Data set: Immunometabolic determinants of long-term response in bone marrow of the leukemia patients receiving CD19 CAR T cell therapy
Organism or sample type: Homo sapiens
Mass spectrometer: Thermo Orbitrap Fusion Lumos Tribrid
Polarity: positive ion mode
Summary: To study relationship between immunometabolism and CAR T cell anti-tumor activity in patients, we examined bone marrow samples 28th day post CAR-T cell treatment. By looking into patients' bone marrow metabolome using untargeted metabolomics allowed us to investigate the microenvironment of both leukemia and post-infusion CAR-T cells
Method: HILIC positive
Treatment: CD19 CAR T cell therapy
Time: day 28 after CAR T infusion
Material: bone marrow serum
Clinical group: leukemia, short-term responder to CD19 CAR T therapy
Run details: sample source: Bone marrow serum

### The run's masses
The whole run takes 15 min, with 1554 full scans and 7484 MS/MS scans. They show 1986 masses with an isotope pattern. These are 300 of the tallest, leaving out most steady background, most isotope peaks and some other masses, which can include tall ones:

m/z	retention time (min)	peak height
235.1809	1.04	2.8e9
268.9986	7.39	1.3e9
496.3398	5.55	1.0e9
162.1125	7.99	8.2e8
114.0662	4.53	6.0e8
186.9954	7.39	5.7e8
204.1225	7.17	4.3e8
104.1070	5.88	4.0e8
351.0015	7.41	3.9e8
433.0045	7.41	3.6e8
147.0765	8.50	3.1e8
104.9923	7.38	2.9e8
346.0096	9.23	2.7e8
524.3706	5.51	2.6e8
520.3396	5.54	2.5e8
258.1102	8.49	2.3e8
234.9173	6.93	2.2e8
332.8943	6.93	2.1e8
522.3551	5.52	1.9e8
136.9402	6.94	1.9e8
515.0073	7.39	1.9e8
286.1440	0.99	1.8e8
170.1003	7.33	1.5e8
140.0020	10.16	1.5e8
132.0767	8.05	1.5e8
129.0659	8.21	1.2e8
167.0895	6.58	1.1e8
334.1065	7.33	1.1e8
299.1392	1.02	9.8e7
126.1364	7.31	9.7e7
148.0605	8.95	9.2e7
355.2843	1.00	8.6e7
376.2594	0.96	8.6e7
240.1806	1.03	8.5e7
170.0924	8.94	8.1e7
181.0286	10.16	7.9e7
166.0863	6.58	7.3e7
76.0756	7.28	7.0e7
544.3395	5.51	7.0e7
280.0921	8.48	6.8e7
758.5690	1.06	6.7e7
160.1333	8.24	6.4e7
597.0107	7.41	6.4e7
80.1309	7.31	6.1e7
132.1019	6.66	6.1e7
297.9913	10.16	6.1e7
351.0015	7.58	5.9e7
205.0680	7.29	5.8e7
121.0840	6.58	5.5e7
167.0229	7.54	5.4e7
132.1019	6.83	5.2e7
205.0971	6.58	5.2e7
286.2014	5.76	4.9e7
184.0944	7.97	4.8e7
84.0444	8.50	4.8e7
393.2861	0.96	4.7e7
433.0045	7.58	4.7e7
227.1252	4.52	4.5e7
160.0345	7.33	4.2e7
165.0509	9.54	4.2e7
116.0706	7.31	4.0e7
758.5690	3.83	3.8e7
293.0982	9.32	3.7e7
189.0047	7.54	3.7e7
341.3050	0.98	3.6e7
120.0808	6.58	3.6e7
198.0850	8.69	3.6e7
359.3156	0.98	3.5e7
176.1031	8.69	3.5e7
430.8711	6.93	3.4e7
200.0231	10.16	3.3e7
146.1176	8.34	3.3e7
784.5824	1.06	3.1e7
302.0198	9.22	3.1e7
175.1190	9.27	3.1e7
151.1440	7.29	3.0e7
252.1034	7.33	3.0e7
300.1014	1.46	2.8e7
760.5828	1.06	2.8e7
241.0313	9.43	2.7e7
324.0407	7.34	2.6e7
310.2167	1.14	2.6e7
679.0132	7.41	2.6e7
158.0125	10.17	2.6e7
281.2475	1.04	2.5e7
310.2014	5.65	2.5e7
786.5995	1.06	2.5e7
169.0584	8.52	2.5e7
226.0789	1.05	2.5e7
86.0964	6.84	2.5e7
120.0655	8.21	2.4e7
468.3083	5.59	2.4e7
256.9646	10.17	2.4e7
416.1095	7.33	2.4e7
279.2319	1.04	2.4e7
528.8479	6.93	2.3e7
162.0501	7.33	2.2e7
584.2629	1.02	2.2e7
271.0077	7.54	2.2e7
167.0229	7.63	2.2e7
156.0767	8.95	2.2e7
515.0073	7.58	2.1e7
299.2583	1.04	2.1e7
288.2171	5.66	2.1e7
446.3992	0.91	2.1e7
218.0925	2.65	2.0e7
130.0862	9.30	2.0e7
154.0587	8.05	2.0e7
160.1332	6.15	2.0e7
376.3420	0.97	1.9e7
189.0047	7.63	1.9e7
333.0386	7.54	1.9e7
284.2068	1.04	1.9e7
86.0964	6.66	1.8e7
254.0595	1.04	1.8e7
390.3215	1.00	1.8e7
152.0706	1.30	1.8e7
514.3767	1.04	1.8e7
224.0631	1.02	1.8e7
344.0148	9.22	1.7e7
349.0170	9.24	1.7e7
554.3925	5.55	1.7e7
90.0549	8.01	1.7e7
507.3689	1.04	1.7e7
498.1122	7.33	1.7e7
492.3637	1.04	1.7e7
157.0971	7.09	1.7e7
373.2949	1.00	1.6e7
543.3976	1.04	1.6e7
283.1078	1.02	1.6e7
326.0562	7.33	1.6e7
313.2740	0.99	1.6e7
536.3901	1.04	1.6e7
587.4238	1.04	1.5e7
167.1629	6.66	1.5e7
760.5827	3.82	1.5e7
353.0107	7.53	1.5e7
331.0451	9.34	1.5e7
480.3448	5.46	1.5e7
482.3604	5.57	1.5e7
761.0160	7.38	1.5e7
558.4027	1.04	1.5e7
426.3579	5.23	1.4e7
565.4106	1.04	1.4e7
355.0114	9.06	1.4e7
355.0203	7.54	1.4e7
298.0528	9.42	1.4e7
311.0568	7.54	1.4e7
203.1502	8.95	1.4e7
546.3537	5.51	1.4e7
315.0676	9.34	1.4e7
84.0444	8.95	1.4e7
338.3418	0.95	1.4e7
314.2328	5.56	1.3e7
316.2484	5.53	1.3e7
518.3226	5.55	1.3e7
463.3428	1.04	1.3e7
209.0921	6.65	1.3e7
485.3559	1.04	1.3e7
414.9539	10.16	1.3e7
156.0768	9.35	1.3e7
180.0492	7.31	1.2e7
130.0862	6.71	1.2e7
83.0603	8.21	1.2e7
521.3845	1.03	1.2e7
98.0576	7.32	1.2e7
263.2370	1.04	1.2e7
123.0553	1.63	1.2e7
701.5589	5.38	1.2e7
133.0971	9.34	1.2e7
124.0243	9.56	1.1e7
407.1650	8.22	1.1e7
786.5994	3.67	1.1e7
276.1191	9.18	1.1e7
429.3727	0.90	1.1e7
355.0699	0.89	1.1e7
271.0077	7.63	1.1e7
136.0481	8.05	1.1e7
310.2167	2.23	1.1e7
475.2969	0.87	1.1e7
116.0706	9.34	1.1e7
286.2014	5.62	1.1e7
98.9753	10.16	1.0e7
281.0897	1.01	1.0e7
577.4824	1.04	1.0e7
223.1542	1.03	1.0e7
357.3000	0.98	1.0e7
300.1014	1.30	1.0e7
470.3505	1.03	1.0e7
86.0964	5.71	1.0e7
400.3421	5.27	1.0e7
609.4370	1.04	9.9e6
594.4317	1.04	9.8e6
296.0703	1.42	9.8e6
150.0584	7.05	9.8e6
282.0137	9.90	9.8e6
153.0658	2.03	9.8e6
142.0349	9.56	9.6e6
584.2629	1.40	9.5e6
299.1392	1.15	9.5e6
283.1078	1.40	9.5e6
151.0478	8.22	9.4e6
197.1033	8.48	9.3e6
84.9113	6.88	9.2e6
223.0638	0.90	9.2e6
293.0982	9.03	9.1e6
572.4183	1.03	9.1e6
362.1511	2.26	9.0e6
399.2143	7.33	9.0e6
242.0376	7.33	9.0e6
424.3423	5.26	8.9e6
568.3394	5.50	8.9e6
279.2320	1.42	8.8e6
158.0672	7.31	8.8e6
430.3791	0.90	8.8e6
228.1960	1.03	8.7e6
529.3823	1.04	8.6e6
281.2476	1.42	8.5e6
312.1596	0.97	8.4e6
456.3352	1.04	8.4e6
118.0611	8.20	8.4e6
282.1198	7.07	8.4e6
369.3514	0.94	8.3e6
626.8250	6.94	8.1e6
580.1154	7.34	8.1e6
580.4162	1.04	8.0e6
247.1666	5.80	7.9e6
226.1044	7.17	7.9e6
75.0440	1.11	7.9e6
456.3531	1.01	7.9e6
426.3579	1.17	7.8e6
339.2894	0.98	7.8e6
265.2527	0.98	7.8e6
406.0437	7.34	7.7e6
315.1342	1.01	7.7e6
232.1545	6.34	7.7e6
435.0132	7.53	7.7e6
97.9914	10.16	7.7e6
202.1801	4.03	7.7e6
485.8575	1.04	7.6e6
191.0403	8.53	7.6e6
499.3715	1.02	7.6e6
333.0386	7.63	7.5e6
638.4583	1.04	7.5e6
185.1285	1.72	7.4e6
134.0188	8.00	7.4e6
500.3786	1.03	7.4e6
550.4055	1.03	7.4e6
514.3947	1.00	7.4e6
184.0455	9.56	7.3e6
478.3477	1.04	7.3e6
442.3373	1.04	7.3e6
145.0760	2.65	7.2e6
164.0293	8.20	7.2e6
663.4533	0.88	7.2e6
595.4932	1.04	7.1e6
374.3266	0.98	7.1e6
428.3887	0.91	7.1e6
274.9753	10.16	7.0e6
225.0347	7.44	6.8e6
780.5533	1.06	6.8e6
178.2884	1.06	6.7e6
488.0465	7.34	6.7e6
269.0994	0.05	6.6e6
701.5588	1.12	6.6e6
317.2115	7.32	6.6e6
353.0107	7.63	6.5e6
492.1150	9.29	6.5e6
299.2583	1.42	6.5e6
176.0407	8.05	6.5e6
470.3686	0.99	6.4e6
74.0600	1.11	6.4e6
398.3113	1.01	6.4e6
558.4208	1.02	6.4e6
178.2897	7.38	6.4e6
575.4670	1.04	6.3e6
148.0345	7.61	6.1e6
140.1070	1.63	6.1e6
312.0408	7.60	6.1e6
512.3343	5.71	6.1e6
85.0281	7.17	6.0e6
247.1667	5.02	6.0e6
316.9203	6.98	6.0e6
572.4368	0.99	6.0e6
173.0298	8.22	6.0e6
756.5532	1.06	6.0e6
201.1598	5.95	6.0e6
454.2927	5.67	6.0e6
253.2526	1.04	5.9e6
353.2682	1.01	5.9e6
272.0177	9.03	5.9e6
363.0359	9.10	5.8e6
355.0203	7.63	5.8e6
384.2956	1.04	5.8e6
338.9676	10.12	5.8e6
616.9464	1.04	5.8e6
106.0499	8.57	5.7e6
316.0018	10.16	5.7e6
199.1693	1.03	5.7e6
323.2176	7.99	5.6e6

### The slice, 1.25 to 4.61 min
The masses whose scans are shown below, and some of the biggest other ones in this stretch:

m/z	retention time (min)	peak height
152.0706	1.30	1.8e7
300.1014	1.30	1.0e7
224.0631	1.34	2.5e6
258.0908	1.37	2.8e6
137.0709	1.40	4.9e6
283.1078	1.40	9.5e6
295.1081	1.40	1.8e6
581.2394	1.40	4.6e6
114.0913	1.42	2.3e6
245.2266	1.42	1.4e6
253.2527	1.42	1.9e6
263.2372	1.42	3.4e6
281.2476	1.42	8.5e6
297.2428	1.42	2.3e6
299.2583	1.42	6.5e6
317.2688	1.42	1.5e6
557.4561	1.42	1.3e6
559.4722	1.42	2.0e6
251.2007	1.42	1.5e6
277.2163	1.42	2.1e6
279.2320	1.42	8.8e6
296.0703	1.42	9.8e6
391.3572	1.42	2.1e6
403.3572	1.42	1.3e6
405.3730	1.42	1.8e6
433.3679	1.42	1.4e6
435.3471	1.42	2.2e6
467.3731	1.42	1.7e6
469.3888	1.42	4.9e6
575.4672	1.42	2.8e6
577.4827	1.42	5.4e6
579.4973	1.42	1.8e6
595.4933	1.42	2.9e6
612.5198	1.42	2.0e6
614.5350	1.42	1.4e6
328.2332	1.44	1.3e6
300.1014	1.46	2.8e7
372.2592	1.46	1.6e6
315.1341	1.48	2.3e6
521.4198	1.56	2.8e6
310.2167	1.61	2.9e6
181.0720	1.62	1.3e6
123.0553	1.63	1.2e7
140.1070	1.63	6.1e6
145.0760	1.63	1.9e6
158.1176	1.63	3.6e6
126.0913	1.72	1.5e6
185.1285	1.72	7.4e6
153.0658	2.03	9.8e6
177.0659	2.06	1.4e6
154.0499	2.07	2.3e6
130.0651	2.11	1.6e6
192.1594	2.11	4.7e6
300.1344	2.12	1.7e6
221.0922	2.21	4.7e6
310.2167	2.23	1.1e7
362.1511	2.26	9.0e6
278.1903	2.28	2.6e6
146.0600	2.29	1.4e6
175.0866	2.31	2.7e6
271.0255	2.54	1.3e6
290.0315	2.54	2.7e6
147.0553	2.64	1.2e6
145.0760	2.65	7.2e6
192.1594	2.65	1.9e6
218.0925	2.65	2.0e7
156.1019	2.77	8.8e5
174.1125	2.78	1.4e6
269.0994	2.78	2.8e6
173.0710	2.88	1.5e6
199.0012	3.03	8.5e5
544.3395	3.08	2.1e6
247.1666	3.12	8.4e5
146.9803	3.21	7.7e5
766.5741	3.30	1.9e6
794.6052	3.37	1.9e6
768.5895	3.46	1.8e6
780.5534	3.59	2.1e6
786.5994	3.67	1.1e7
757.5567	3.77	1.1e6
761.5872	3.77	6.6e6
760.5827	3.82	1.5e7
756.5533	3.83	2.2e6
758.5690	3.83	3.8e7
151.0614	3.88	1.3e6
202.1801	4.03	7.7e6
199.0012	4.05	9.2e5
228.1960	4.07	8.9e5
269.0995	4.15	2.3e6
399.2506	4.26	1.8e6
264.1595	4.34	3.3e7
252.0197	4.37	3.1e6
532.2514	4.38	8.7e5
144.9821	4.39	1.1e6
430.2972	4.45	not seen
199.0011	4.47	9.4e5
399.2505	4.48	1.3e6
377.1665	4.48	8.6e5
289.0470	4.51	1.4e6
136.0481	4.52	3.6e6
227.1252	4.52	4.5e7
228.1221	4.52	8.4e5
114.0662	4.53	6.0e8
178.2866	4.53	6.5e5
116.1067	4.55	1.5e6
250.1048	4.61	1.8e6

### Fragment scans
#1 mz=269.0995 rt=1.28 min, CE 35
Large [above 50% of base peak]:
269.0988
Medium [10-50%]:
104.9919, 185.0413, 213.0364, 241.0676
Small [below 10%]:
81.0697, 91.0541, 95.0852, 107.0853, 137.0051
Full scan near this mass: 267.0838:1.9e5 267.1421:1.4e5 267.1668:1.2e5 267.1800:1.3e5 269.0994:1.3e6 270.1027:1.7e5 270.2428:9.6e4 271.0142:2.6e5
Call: Likely 2,4-Diethyl-thioxanthen-9-one, CCc1cc(CC)c2sc3ccccc3c(=O)c2c1 or a close isomer (C17H16OS, [M+H]+). Estimated probability 0.88. Class: Benzothiophenes.
Ranked candidates for C17H16OS [M+H]+:
- 2,4-Diethyl-thioxanthen-9-one, CCc1cc(CC)c2sc3ccccc3c(=O)c2c1: 43%
- none of these: 57%
Fragment ions:
- 269.0988 C17H17OS+ (precursor)
- 241.0676 C15H13OS+ loss of C2H4
- 213.0364 C13H9OS+ loss of C4H8
- 185.0413 C12H9S+ loss of C5H8O
- 137.0051 C7H5OS+ loss of C10H12
- 107.0853 C8H11+ loss of C9H6OS
- 95.0852 C7H11+ loss of C10H6OS
- 91.0541 C7H7+ loss of C10H10OS
- 81.0697 C6H9+ loss of C11H8OS

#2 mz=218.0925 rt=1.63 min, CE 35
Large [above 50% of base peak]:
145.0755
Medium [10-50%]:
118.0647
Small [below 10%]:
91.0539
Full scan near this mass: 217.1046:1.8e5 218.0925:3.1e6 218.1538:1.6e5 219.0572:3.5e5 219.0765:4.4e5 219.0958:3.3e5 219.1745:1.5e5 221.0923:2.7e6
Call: Likely formula C11H11N3O2 ([M+H]+, ion C11H12N3O2+). Estimated probability 0.84.
Fragment ions:
- 145.0755 C9H9N2+ loss of C2H3NO2
- 118.0647 C8H8N+ loss of C3H4N2O2
- 91.0539 C7H7+ loss of C4H5N3O2

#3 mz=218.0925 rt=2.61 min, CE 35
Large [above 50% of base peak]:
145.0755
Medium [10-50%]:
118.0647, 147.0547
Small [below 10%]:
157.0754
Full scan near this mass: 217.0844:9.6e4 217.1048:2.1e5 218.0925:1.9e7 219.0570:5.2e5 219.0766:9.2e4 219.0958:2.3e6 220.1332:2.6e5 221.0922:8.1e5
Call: Likely formula C11H11N3O2 ([M+H]+, ion C11H12N3O2+). Estimated probability 0.86.
Fragment ions:
- 157.0754 C10H9N2+ loss of CH3NO2
- 147.0547 C8H7N2O+ loss of C3H5NO
- 145.0755 C9H9N2+ loss of C2H3NO2
- 118.0647 C8H8N+ loss of C3H4N2O2

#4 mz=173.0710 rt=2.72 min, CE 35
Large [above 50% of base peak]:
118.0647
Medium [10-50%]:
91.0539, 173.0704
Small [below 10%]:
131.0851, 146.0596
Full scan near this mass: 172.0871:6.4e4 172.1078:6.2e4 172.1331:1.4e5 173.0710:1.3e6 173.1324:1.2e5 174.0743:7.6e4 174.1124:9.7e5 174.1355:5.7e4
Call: Ion formula C10H9N2O+; adduct and structure open. Estimated probability 1.00.
Fragment ions:
- 173.0704 C10H9N2O+ (precursor)
- 146.0596 C9H8NO+ loss of HCN
- 118.0647 C8H8N+ loss of C2HNO
- 91.0539 C7H7+ loss of C3H2N2O

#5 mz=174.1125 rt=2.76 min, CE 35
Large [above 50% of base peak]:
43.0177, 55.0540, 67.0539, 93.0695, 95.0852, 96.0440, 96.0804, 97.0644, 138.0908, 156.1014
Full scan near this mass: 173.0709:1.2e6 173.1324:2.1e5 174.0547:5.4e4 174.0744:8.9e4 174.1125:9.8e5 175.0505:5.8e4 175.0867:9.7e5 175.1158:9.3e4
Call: Likely formula C8H15NO3 ([M+H]+, ion C8H16NO3+). Estimated probability 0.90.
Fragment ions:
- 156.1014 C8H14NO2+ loss of H2O
- 138.0908 C8H12NO+ loss of 2 H2O
- 97.0644 C6H9O+ loss of C2H7NO2
- 96.0804 C6H10N+ loss of C2H6O3
- 96.0440 C5H6NO+
- 95.0852 C7H11+ loss of CH5NO3
- 93.0695 C7H9+
- 67.0539 C5H7+ loss of C3H9NO3
- 55.0540 C4H7+ loss of C4H9NO3
- 43.0177 C2H3O+ loss of C6H13NO2

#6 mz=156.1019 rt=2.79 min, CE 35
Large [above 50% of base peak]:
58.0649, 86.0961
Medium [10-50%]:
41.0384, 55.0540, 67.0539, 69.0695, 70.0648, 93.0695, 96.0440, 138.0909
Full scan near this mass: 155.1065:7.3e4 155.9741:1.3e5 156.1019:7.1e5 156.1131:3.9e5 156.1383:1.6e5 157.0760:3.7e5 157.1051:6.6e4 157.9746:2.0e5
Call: Appears at about the same time as scan 5, and the two masses fit one molecule, C8H15NO3, as [M+H]+ there and [M+H-H2O]+ here. The ion is then C8H14NO2+.
Fragment ions:
- 138.0909 C8H12NO+ loss of H2O
- 96.0440 C5H6NO+ loss of C3H8O
- 93.0695 C7H9+ loss of CH5NO2
- 86.0961 C5H12N+ loss of C3H2O2
- 70.0648 C4H8N+ loss of C4H6O2
- 69.0695 C5H9+ loss of C3H5NO2
- 67.0539 C5H7+ loss of C3H7NO2
- 58.0649 C3H8N+ loss of C5H6O2
- 55.0540 C4H7+ loss of C4H7NO2
- 41.0384 C3H5+ loss of C5H9NO2

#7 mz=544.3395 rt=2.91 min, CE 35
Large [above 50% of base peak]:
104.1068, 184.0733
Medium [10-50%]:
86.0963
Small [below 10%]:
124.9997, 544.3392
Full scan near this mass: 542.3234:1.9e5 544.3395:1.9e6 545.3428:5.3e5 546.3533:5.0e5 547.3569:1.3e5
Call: Tentative composition C26H52NNaO7P+. Another ion of the same compound would help confirm this. Estimated probability 0.77.
Fragment ions:
- 544.3392 C26H52NNaO7P+ (precursor)
- 104.1068 C5H14NO+
- 86.0963 C5H12N+

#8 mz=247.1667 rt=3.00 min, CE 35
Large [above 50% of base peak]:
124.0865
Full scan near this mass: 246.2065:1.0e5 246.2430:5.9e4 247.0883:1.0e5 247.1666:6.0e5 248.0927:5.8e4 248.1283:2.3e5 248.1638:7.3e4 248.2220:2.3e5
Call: Tentative composition C12H19N6+. Estimated probability 0.74.
Fragment ions:
- 124.0865 C6H10N3+ loss of C6H9N3

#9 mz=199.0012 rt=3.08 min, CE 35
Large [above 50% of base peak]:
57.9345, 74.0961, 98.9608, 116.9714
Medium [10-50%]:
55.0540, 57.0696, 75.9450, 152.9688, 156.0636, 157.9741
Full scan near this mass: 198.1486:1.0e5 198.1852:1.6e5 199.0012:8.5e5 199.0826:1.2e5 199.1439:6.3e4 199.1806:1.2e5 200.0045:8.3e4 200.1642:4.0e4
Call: Likely nickel adduct ion: NiC6H9N2O2+. Estimated probability 0.73.

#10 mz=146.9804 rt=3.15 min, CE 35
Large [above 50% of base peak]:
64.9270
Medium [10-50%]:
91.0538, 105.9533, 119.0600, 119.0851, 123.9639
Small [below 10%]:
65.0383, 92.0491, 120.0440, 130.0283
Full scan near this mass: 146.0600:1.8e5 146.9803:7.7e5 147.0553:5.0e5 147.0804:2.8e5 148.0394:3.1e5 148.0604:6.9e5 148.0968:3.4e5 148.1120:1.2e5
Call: No annotation. The spectrum may be mixed.

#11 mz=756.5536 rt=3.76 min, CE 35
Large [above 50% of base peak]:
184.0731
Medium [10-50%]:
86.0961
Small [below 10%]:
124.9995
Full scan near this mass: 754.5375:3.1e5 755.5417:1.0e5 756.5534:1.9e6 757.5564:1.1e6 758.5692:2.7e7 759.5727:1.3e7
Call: Likely formula C42H78NO8P ([M+H]+, ion C42H79NO8P+). Estimated probability 0.93.
Fragment ions:
- 184.0731 C5H15NO4P+
- 124.9995 C2H6O4P+
- 86.0961 C5H12N+

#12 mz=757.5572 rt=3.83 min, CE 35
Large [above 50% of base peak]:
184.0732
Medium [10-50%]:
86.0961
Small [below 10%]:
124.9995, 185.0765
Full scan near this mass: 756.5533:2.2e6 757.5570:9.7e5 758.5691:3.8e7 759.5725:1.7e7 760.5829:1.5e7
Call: [M+H]+ of C42H78NO8P; a weak lead is PE-NMe(16:0/20:3(8Z,11Z,14Z)), CCCCCC=CCC=CCC=CCCCCCCC(=O)OC(COC(=O)CCCCCCCCCCCCCCC)COP(=O)(O)OCCNC or something close to it. The selected precursor is its M+1 isotope peak. Estimated probability 0.52.

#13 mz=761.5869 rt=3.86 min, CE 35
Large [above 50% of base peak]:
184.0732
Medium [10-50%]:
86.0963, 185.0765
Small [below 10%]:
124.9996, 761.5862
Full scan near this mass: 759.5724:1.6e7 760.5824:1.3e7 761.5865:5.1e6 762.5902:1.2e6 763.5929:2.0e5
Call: Likely the lipid PC 34:1 (C42H82NO8P, [M+H]+). The selected precursor is its M+1 isotope peak. Estimated probability 0.87.

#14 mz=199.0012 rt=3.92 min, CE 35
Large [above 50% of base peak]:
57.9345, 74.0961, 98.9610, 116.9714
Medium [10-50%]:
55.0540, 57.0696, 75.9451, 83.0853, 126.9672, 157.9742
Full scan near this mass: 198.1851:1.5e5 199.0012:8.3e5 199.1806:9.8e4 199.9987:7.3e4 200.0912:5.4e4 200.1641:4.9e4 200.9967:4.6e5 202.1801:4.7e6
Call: Likely nickel adduct ion: NiC6H9N2O2+. Estimated probability 0.73.

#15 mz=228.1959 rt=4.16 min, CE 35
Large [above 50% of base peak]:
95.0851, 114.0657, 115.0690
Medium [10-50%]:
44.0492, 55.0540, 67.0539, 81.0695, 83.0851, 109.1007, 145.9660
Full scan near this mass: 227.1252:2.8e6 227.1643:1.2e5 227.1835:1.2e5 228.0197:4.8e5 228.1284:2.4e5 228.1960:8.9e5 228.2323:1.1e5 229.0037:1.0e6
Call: Ion formula C13H26NO2+; adduct and structure open. A better scan would help confirm this. Estimated probability 0.98. The spectrum may be mixed.
Ranked candidates for C13H25NO2 [M+H]+:
- 13-aminotridec-8-enoic acid, NCCCCC=CCCCCCCC(=O)O: 21%
- 12-oxotridecanamide, CC(=O)CCCCCCCCCCC(N)=O: 15%
- none of these: 64%
Fragment ions:
- 109.1007 C8H13+ loss of C5H13NO2
- 95.0851 C7H11+ loss of C6H15NO2
- 83.0851 C6H11+ loss of C7H15NO2
- 81.0695 C6H9+ loss of C7H17NO2
- 67.0539 C5H7+ loss of C8H19NO2
- 55.0540 C4H7+ loss of C9H19NO2
- 44.0492 C2H6N+ loss of C11H20O2

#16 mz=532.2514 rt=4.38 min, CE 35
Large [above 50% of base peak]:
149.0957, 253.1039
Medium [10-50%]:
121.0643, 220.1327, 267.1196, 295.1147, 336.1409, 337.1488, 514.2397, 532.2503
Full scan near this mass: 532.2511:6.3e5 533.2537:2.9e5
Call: Mass differences fit H2O to 514.2397. Formula candidates: C26H39NNaO9+ 0.69; C32H38NO4S+ 0.27. Top candidate: [M+Na]+ of C26H39NO9. Assuming C26H39NNaO9+: assigned product ions: 514.2397 C26H37NNaO8+, 337.1488 C14H25O9+, 336.1409 C15H23NNaO6+, 295.1147 C13H20NaO6+, 267.1196 C12H20NaO5+, 253.1039 C11H18NaO5+, 220.1327 C13H18NO2+, 149.0957 C10H13O+, 121.0643 C8H9O+.

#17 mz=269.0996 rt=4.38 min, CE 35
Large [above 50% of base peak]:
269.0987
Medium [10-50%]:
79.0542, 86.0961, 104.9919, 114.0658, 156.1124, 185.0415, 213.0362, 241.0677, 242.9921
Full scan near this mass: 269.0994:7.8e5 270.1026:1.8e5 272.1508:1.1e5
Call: Mass differences fit C2H4 to 241.0677, C4H8 to 213.0362. Small ions: 156.1124 C7H14N3O+, 114.0658 C4H8N3O+, 86.0961 C5H12N+, 79.0542 C6H7+. Commonly read as 86.0961 (leucine or isoleucine immonium), though other structures fit.

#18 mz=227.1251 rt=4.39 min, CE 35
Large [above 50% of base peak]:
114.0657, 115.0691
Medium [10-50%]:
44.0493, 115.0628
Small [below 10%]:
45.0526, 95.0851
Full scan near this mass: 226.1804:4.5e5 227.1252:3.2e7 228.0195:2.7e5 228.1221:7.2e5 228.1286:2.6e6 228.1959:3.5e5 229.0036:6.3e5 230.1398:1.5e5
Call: Tentative composition C8H15N6O2+. Estimated probability 0.79.
Fragment ions:
- 114.0657 C4H8N3O+ loss of C4H7N3O
- 44.0493 C2H6N+ loss of C6H9N5O2

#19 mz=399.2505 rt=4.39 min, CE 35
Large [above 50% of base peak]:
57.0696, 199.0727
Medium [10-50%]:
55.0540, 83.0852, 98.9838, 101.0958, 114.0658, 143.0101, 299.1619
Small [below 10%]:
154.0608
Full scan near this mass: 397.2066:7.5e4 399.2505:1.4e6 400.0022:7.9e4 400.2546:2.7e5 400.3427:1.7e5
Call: Tentatively Tri(butoxyethyl)phosphate, CCCCOCCOP(=O)(OCCOCCCC)OCCOCCCC (C18H39O7P, [M+H]+). Estimated probability 0.54.
Ranked candidates for C18H39O7P [M+H]+:
- Tri(butoxyethyl)phosphate, CCCCOCCOP(=O)(OCCOCCCC)OCCOCCCC: 54%
- none of these: 46%
Fragment ions:
- 199.0727 C6H16O5P+
- 143.0101 C2H8O5P+
- 101.0958 C6H13O+
- 98.9838 H4O4P+
- 83.0852 C6H11+
- 57.0696 C4H9+
- 55.0540 C4H7+

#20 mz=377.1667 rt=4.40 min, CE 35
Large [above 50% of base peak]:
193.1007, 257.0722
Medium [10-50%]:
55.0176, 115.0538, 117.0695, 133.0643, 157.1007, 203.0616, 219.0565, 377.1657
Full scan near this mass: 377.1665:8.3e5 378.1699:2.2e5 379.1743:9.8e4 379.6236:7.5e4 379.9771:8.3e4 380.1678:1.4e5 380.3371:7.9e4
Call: Tentative composition C24H26O2P+.

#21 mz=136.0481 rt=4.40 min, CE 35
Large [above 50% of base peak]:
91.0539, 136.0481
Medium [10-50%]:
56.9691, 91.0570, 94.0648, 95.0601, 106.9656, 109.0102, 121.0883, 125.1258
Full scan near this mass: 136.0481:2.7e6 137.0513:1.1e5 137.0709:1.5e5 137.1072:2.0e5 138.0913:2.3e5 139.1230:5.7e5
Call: Ion formula C4H7N3NaO+; adduct and structure open. Another ion of the same compound would help confirm this. Much of the strong signal is not assigned to this ion.

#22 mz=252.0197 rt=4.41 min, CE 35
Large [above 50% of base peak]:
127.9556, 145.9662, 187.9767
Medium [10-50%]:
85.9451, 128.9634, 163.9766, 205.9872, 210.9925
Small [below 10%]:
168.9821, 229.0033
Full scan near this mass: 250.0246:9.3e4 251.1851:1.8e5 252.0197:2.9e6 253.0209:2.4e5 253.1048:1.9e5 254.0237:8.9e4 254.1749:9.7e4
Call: Likely inorganic or metal-containing ion. Estimated probability 0.80.

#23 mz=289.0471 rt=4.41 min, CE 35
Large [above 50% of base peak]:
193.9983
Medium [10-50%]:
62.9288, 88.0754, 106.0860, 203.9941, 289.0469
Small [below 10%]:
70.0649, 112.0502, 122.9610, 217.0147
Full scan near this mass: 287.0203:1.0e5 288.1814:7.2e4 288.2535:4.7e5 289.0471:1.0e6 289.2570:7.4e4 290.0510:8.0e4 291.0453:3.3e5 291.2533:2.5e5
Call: Small ions: 88.0754 C4H10NO+, 70.0649 C4H8N+.

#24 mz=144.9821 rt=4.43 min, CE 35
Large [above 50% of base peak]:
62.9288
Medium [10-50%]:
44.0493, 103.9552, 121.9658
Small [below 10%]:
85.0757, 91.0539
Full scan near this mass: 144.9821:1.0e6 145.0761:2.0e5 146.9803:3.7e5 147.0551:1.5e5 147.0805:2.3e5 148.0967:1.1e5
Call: Likely inorganic or metal-containing ion. A better scan would help confirm this. Estimated probability 0.78.

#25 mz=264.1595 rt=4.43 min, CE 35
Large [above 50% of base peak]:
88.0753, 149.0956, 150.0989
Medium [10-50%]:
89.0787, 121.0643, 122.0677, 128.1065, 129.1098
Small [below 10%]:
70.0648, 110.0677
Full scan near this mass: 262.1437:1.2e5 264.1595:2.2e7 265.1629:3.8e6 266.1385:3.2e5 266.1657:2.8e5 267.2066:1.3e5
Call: Likely formula C15H21NO3 ([M+H]+, ion C15H22NO3+). Estimated probability 0.96.
Ranked candidates for C15H21NO3 [M+H]+:
- 1-(4-methoxyphenyl)-2-methyl-2-morpholin-4-ylpropan-1-one, COc1ccc(C(=O)C(C)(C)N2CCOCC2)cc1: 27%
- 1-(3-methoxyphenyl)-2-methyl-2-morpholin-4-ylpropan-1-one, COc1cccc(C(=O)C(C)(C)N2CCOCC2)c1: 5%
- 2-(4-methoxyphenyl)-2-methyl-1-morpholin-4-ylpropan-1-one, COc1ccc(C(C)(C)C(=O)N2CCOCC2)cc1: 4%
- none of these: 64%
Fragment ions:
- 149.0956 C10H13O+ loss of C5H9NO2
- 128.1065 C7H14NO+ loss of C8H8O2
- 121.0643 C8H9O+ loss of C7H13NO2
- 88.0753 C4H10NO+ loss of C11H12O2
- 70.0648 C4H8N+ loss of C11H14O3

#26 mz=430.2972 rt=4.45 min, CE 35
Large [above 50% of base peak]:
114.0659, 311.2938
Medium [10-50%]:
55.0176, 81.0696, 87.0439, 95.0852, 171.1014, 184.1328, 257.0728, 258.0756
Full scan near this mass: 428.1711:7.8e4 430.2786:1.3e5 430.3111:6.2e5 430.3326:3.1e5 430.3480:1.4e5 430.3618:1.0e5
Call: Small ions: 171.1014 C9H15O3+, 114.0659 C4H8N3O+, 95.0852 C7H11+, 87.0439 C4H7O2+, 81.0696 C6H9+, 55.0176 C3H3O+.

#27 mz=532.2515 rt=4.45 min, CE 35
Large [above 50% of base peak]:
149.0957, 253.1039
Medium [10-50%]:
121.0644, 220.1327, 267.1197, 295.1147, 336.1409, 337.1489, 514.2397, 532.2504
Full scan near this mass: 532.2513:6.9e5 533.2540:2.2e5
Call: Mass differences fit H2O to 514.2397. Formula candidates: C26H39NNaO9+ 0.69; C32H38NO4S+ 0.29. Top candidate: [M+Na]+ of C26H39NO9. Assuming C26H39NNaO9+: assigned product ions: 514.2397 C26H37NNaO8+, 337.1489 C14H25O9+, 336.1409 C15H23NNaO6+, 295.1147 C13H20NaO6+, 267.1197 C12H20NaO5+, 253.1039 C11H18NaO5+, 220.1327 C13H18NO2+, 149.0957 C10H13O+, 121.0644 C8H9O+.

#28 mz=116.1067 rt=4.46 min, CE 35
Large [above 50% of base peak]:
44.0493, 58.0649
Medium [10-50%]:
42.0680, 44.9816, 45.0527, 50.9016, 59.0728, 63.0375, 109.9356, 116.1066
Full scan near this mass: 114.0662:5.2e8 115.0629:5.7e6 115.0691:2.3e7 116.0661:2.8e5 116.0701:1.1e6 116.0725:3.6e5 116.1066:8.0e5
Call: Tentative composition C6H14NO+. Estimated probability 0.74. The spectrum may be mixed.
Fragment ions:
- 116.1066 C6H14NO+ (precursor)
- 58.0649 C3H8N+ loss of C3H6O
- 44.0493 C2H6N+ loss of C4H8O

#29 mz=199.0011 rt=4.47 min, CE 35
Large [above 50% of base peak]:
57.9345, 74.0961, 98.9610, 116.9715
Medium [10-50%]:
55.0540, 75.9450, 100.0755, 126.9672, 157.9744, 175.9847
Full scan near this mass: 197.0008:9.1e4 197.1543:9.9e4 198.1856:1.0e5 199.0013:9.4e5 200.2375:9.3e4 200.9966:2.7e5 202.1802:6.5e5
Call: Likely inorganic or metal-containing ion. Estimated probability 0.80.

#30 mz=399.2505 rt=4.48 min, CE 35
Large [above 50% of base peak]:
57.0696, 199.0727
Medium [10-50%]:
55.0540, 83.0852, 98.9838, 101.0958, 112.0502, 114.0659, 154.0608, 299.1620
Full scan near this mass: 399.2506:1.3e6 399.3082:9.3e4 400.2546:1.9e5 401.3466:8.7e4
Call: Tentatively Tri(butoxyethyl)phosphate, CCCCOCCOP(=O)(OCCOCCCC)OCCOCCCC (C18H39O7P, [M+H]+). Estimated probability 0.54.
Ranked candidates for C18H39O7P [M+H]+:
- Tri(butoxyethyl)phosphate, CCCCOCCOP(=O)(OCCOCCCC)OCCOCCCC: 54%
- none of these: 46%
Fragment ions:
- 199.0727 C6H16O5P+
- 101.0958 C6H13O+
- 98.9838 H4O4P+
- 83.0852 C6H11+
- 57.0696 C4H9+
- 55.0540 C4H7+

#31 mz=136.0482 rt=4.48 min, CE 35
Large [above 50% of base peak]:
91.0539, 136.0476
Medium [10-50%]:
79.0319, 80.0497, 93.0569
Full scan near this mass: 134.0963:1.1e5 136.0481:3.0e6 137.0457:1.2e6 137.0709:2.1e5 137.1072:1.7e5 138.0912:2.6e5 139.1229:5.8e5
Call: Ion formula C4H7N3NaO+; adduct and structure open. Another ion of the same compound would help confirm this.

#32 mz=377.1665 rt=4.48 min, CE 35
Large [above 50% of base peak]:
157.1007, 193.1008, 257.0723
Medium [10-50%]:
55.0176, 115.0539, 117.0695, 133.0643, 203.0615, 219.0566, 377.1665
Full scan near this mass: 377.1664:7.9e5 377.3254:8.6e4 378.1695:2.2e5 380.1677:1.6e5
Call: Tentative composition C24H26O2P+.

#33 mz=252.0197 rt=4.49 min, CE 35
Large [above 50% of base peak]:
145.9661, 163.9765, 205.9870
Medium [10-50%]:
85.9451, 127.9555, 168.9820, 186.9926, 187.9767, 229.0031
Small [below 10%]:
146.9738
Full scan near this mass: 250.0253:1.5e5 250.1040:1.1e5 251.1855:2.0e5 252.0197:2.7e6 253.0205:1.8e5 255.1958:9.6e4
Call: Likely inorganic or metal-containing ion. Estimated probability 0.80.

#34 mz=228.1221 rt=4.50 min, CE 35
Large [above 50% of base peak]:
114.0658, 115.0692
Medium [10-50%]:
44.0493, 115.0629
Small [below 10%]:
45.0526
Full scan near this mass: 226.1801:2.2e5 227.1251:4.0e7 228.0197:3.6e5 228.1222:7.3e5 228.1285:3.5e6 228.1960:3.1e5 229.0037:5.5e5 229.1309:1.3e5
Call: Small ions: 44.0493 C2H6N+. The spectrum may be mixed.

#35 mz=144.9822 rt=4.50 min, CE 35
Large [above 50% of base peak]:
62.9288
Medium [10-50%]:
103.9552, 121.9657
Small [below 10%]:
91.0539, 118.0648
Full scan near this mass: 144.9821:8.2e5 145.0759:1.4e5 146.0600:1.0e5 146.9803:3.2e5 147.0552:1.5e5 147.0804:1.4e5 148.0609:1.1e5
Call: Likely inorganic or metal-containing ion. Estimated probability 0.80.

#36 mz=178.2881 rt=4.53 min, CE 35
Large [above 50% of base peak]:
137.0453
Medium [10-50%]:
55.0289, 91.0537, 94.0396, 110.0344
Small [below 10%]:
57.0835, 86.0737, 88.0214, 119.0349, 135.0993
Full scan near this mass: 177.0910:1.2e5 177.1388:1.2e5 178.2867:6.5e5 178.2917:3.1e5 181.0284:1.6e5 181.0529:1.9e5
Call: Unassigned.

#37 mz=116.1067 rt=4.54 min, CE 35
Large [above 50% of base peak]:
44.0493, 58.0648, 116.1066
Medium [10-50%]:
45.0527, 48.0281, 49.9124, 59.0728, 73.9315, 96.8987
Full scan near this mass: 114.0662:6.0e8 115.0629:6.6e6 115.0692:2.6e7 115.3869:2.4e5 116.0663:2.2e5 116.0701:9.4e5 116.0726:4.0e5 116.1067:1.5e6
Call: Tentative composition C6H14NO+. Estimated probability 0.81. The spectrum may be mixed.
Fragment ions:
- 116.1066 C6H14NO+ (precursor)
- 58.0648 C3H8N+ loss of C3H6O
- 44.0493 C2H6N+ loss of C4H8O

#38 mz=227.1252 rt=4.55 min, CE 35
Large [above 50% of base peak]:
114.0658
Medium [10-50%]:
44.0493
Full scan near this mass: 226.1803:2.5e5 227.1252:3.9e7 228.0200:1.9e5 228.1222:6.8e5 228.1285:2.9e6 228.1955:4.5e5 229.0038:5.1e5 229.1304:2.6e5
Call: Elutes with scan 21, and together they fit one molecule, C4H7N3O, as [M+Na]+ there and [2M+H]+ here. So this ion is probably C8H15N6O2+.
Fragment ions:
- 114.0658 C4H8N3O+ loss of C4H7N3O
- 44.0493 C2H6N+ loss of C6H9N5O2

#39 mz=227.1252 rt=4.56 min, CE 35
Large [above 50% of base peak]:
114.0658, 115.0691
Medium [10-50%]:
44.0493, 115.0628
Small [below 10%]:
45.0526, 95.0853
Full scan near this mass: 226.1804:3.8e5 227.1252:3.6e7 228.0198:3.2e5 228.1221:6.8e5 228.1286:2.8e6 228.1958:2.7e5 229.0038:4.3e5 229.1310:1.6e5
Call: Comes out with scan 21, and together they fit one molecule, C4H7N3O, as [M+Na]+ there and [2M+H]+ here. The ion is then C8H15N6O2+.
Fragment ions:
- 114.0658 C4H8N3O+ loss of C4H7N3O
- 44.0493 C2H6N+ loss of C6H9N5O2

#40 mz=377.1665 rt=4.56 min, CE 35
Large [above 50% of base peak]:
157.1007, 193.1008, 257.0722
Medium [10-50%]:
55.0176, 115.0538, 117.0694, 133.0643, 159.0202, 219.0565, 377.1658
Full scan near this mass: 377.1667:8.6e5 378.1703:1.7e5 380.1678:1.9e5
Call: Tentative composition C24H26O2P+.

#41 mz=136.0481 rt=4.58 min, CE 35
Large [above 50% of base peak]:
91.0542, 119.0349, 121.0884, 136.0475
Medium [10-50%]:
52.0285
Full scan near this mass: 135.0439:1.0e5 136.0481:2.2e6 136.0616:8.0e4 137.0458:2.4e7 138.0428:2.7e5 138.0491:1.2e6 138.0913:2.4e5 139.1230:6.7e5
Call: Ion formula C4H7N3NaO+; adduct and structure open. Another ion of the same compound would help confirm this.

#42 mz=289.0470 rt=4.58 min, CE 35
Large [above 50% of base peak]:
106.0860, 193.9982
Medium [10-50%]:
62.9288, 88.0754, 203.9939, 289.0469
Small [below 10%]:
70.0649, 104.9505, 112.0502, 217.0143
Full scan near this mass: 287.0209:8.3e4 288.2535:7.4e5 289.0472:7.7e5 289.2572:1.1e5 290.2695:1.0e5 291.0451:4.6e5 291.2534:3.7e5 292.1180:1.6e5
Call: Small ions: 88.0754 C4H10NO+, 70.0649 C4H8N+.

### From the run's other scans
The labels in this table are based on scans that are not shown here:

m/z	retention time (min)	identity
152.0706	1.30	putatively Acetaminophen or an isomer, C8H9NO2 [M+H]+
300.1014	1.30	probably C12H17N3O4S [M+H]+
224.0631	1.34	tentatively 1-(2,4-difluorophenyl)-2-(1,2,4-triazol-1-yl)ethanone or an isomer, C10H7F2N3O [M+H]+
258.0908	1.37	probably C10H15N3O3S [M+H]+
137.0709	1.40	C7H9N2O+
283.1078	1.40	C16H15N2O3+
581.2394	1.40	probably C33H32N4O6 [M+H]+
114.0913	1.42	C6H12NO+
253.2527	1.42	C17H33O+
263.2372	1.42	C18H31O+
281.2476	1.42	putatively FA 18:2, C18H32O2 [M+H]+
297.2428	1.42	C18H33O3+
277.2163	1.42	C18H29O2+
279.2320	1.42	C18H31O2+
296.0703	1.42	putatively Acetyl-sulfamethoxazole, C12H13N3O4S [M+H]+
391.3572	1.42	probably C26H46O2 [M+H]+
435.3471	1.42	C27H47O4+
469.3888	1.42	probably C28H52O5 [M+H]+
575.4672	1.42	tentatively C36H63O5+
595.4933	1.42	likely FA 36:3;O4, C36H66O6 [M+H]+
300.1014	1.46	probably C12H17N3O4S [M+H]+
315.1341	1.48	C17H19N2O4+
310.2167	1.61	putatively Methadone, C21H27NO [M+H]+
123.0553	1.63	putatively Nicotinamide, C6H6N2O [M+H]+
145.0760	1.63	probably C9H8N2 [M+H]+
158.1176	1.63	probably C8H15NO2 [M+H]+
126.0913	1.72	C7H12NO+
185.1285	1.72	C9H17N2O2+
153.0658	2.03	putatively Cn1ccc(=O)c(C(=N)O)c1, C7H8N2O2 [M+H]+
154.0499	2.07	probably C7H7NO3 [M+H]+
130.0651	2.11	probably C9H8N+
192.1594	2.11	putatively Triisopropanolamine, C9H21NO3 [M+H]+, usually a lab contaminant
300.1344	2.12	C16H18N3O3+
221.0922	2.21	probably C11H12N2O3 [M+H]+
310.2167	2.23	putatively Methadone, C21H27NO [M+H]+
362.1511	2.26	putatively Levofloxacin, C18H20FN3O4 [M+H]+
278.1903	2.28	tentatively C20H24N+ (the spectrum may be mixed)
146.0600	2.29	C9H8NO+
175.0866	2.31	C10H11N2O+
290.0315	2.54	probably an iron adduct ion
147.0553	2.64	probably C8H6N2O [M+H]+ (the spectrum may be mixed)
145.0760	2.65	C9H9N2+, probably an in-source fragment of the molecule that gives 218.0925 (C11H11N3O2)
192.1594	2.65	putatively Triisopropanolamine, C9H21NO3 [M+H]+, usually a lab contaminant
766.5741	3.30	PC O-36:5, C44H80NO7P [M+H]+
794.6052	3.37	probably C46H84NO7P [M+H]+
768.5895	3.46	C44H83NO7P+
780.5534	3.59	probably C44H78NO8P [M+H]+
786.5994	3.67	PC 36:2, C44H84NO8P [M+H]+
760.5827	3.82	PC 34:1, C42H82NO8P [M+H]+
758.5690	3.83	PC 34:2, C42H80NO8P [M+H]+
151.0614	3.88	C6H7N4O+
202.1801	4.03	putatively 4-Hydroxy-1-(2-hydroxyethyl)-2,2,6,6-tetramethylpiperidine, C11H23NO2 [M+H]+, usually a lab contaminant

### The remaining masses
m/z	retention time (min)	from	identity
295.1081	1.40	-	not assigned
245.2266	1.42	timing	probably [M+H-2H2O]+ of the molecule that gives 281.2476 (putatively FA 18:2)
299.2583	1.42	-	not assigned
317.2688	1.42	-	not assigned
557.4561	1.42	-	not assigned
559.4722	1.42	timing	probably [M+H-2H2O]+ of the molecule that gives 595.4933 (likely FA 36:3;O4)
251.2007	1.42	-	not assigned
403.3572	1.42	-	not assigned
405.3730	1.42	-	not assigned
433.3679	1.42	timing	probably [M+H-2H2O]+ of the molecule that gives 469.3888 (C28H52O5)
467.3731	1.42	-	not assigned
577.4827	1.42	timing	probably [M+H-H2O]+ of the molecule that gives 595.4933 (likely FA 36:3;O4)
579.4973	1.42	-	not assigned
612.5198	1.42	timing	probably [M+NH4]+ of the molecule that gives 595.4933 (likely FA 36:3;O4)
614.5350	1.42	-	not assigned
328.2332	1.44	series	likely an ethoxylated polymer, in a series with steps of C2H4O
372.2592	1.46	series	likely an ethoxylated polymer, in a series with steps of C2H4O
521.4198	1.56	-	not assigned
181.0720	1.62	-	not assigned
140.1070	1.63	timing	probably [M+H-H2O]+ of the molecule that gives 158.1176 (C8H15NO2)
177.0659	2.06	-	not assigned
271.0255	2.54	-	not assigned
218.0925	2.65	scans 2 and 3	probably C11H11N3O2 [M+H]+
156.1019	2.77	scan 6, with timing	probably [M+H-H2O]+ of the molecule that gives 174.1125 (C8H15NO3)
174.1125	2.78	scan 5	probably C8H15NO3 [M+H]+
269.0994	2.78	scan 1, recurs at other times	likely 2,4-Diethyl-thioxanthen-9-one or an isomer, C17H16OS [M+H]+, usually a lab contaminant (perhaps background, or a peak's tail)
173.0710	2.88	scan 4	C10H9N2O+
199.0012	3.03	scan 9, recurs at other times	probably a nickel adduct ion (perhaps background, or a peak's tail)
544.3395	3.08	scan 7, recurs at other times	tentatively C26H52NNaO7P+ (perhaps background, or a peak's tail)
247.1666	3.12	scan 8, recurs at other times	tentatively C12H19N6+ (perhaps background, or a peak's tail)
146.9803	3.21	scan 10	not assigned
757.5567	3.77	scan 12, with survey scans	probably an isotope peak of 756.5533
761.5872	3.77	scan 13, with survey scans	probably an isotope peak of 760.5827
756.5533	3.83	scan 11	probably C42H78NO8P [M+H]+
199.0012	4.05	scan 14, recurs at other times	probably a nickel adduct ion (perhaps background, or a peak's tail)
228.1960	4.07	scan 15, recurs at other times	probably C13H26NO2+ (the spectrum may be mixed) (perhaps background, or a peak's tail)
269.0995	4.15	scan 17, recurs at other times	not assigned (perhaps background, or a peak's tail)
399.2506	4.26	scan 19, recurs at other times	tentatively Tri(butoxyethyl)phosphate, C18H39O7P [M+H]+, usually a lab contaminant (perhaps background, or a peak's tail)
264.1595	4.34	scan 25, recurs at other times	probably C15H21NO3 [M+H]+ (perhaps background, or a peak's tail)
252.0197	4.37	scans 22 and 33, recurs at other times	probably an inorganic or metal-containing ion (perhaps background, or a peak's tail)
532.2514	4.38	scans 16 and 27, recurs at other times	not assigned (perhaps background, or a peak's tail)
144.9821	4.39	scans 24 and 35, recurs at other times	probably an inorganic or metal-containing ion (perhaps background, or a peak's tail)
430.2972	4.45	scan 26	not assigned
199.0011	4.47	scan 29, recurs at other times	probably an inorganic or metal-containing ion (perhaps background, or a peak's tail)
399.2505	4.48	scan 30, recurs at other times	tentatively Tri(butoxyethyl)phosphate, C18H39O7P [M+H]+, usually a lab contaminant (perhaps background, or a peak's tail)
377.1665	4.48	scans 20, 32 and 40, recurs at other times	tentatively C24H26O2P+ (perhaps background, or a peak's tail)
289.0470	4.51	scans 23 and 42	not assigned
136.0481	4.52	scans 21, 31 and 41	probably C4H7N3NaO+ (the spectrum may be mixed), which with 114.0662 and 227.1252 fits [M+Na]+ of C4H7N3O
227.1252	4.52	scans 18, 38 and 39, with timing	probably [2M+H]+ of the molecule that gives 136.0481 (C4H7N3O)
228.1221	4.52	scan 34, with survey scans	probably an isotope peak of 227.1252
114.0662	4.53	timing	probably [M+H]+ of the molecule that gives 136.0481 (C4H7N3O)
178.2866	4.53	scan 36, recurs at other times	not assigned (perhaps background, or a peak's tail)
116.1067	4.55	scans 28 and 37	tentatively C6H14NO+ (the spectrum may be mixed)
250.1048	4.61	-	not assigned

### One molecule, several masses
- At 1.42 min, 2 masses probably come from one molecule, putatively FA 18:2 (C18H32O2): 281.2476 [M+H]+ and 245.2266 [M+H-2H2O]+.
- At 1.42 min, 4 masses probably come from one molecule, likely FA 36:3;O4 (C36H66O6): 595.4933 [M+H]+, 612.5198 [M+NH4]+, 577.4827 [M+H-H2O]+ and 559.4722 [M+H-2H2O]+.
- At 1.42 min, 2 masses probably come from one molecule, C28H52O5: 469.3888 [M+H]+ and 433.3679 [M+H-2H2O]+.
- At 1.63 min, 2 masses probably come from one molecule, C8H15NO2: 158.1176 [M+H]+ and 140.1070 [M+H-H2O]+.
- At 2.65 min, 2 masses probably come from one molecule, C11H11N3O2: 218.0925 [M+H]+ and 145.0760 fragment.
- At 2.78 min, 2 masses probably come from one molecule, C8H15NO3: 174.1125 [M+H]+ and 156.1019 [M+H-H2O]+.
- At 4.52 min, 3 masses probably come from one molecule, C4H7N3O: 136.0481 [M+Na]+, 114.0662 [M+H]+ and 227.1252 [2M+H]+.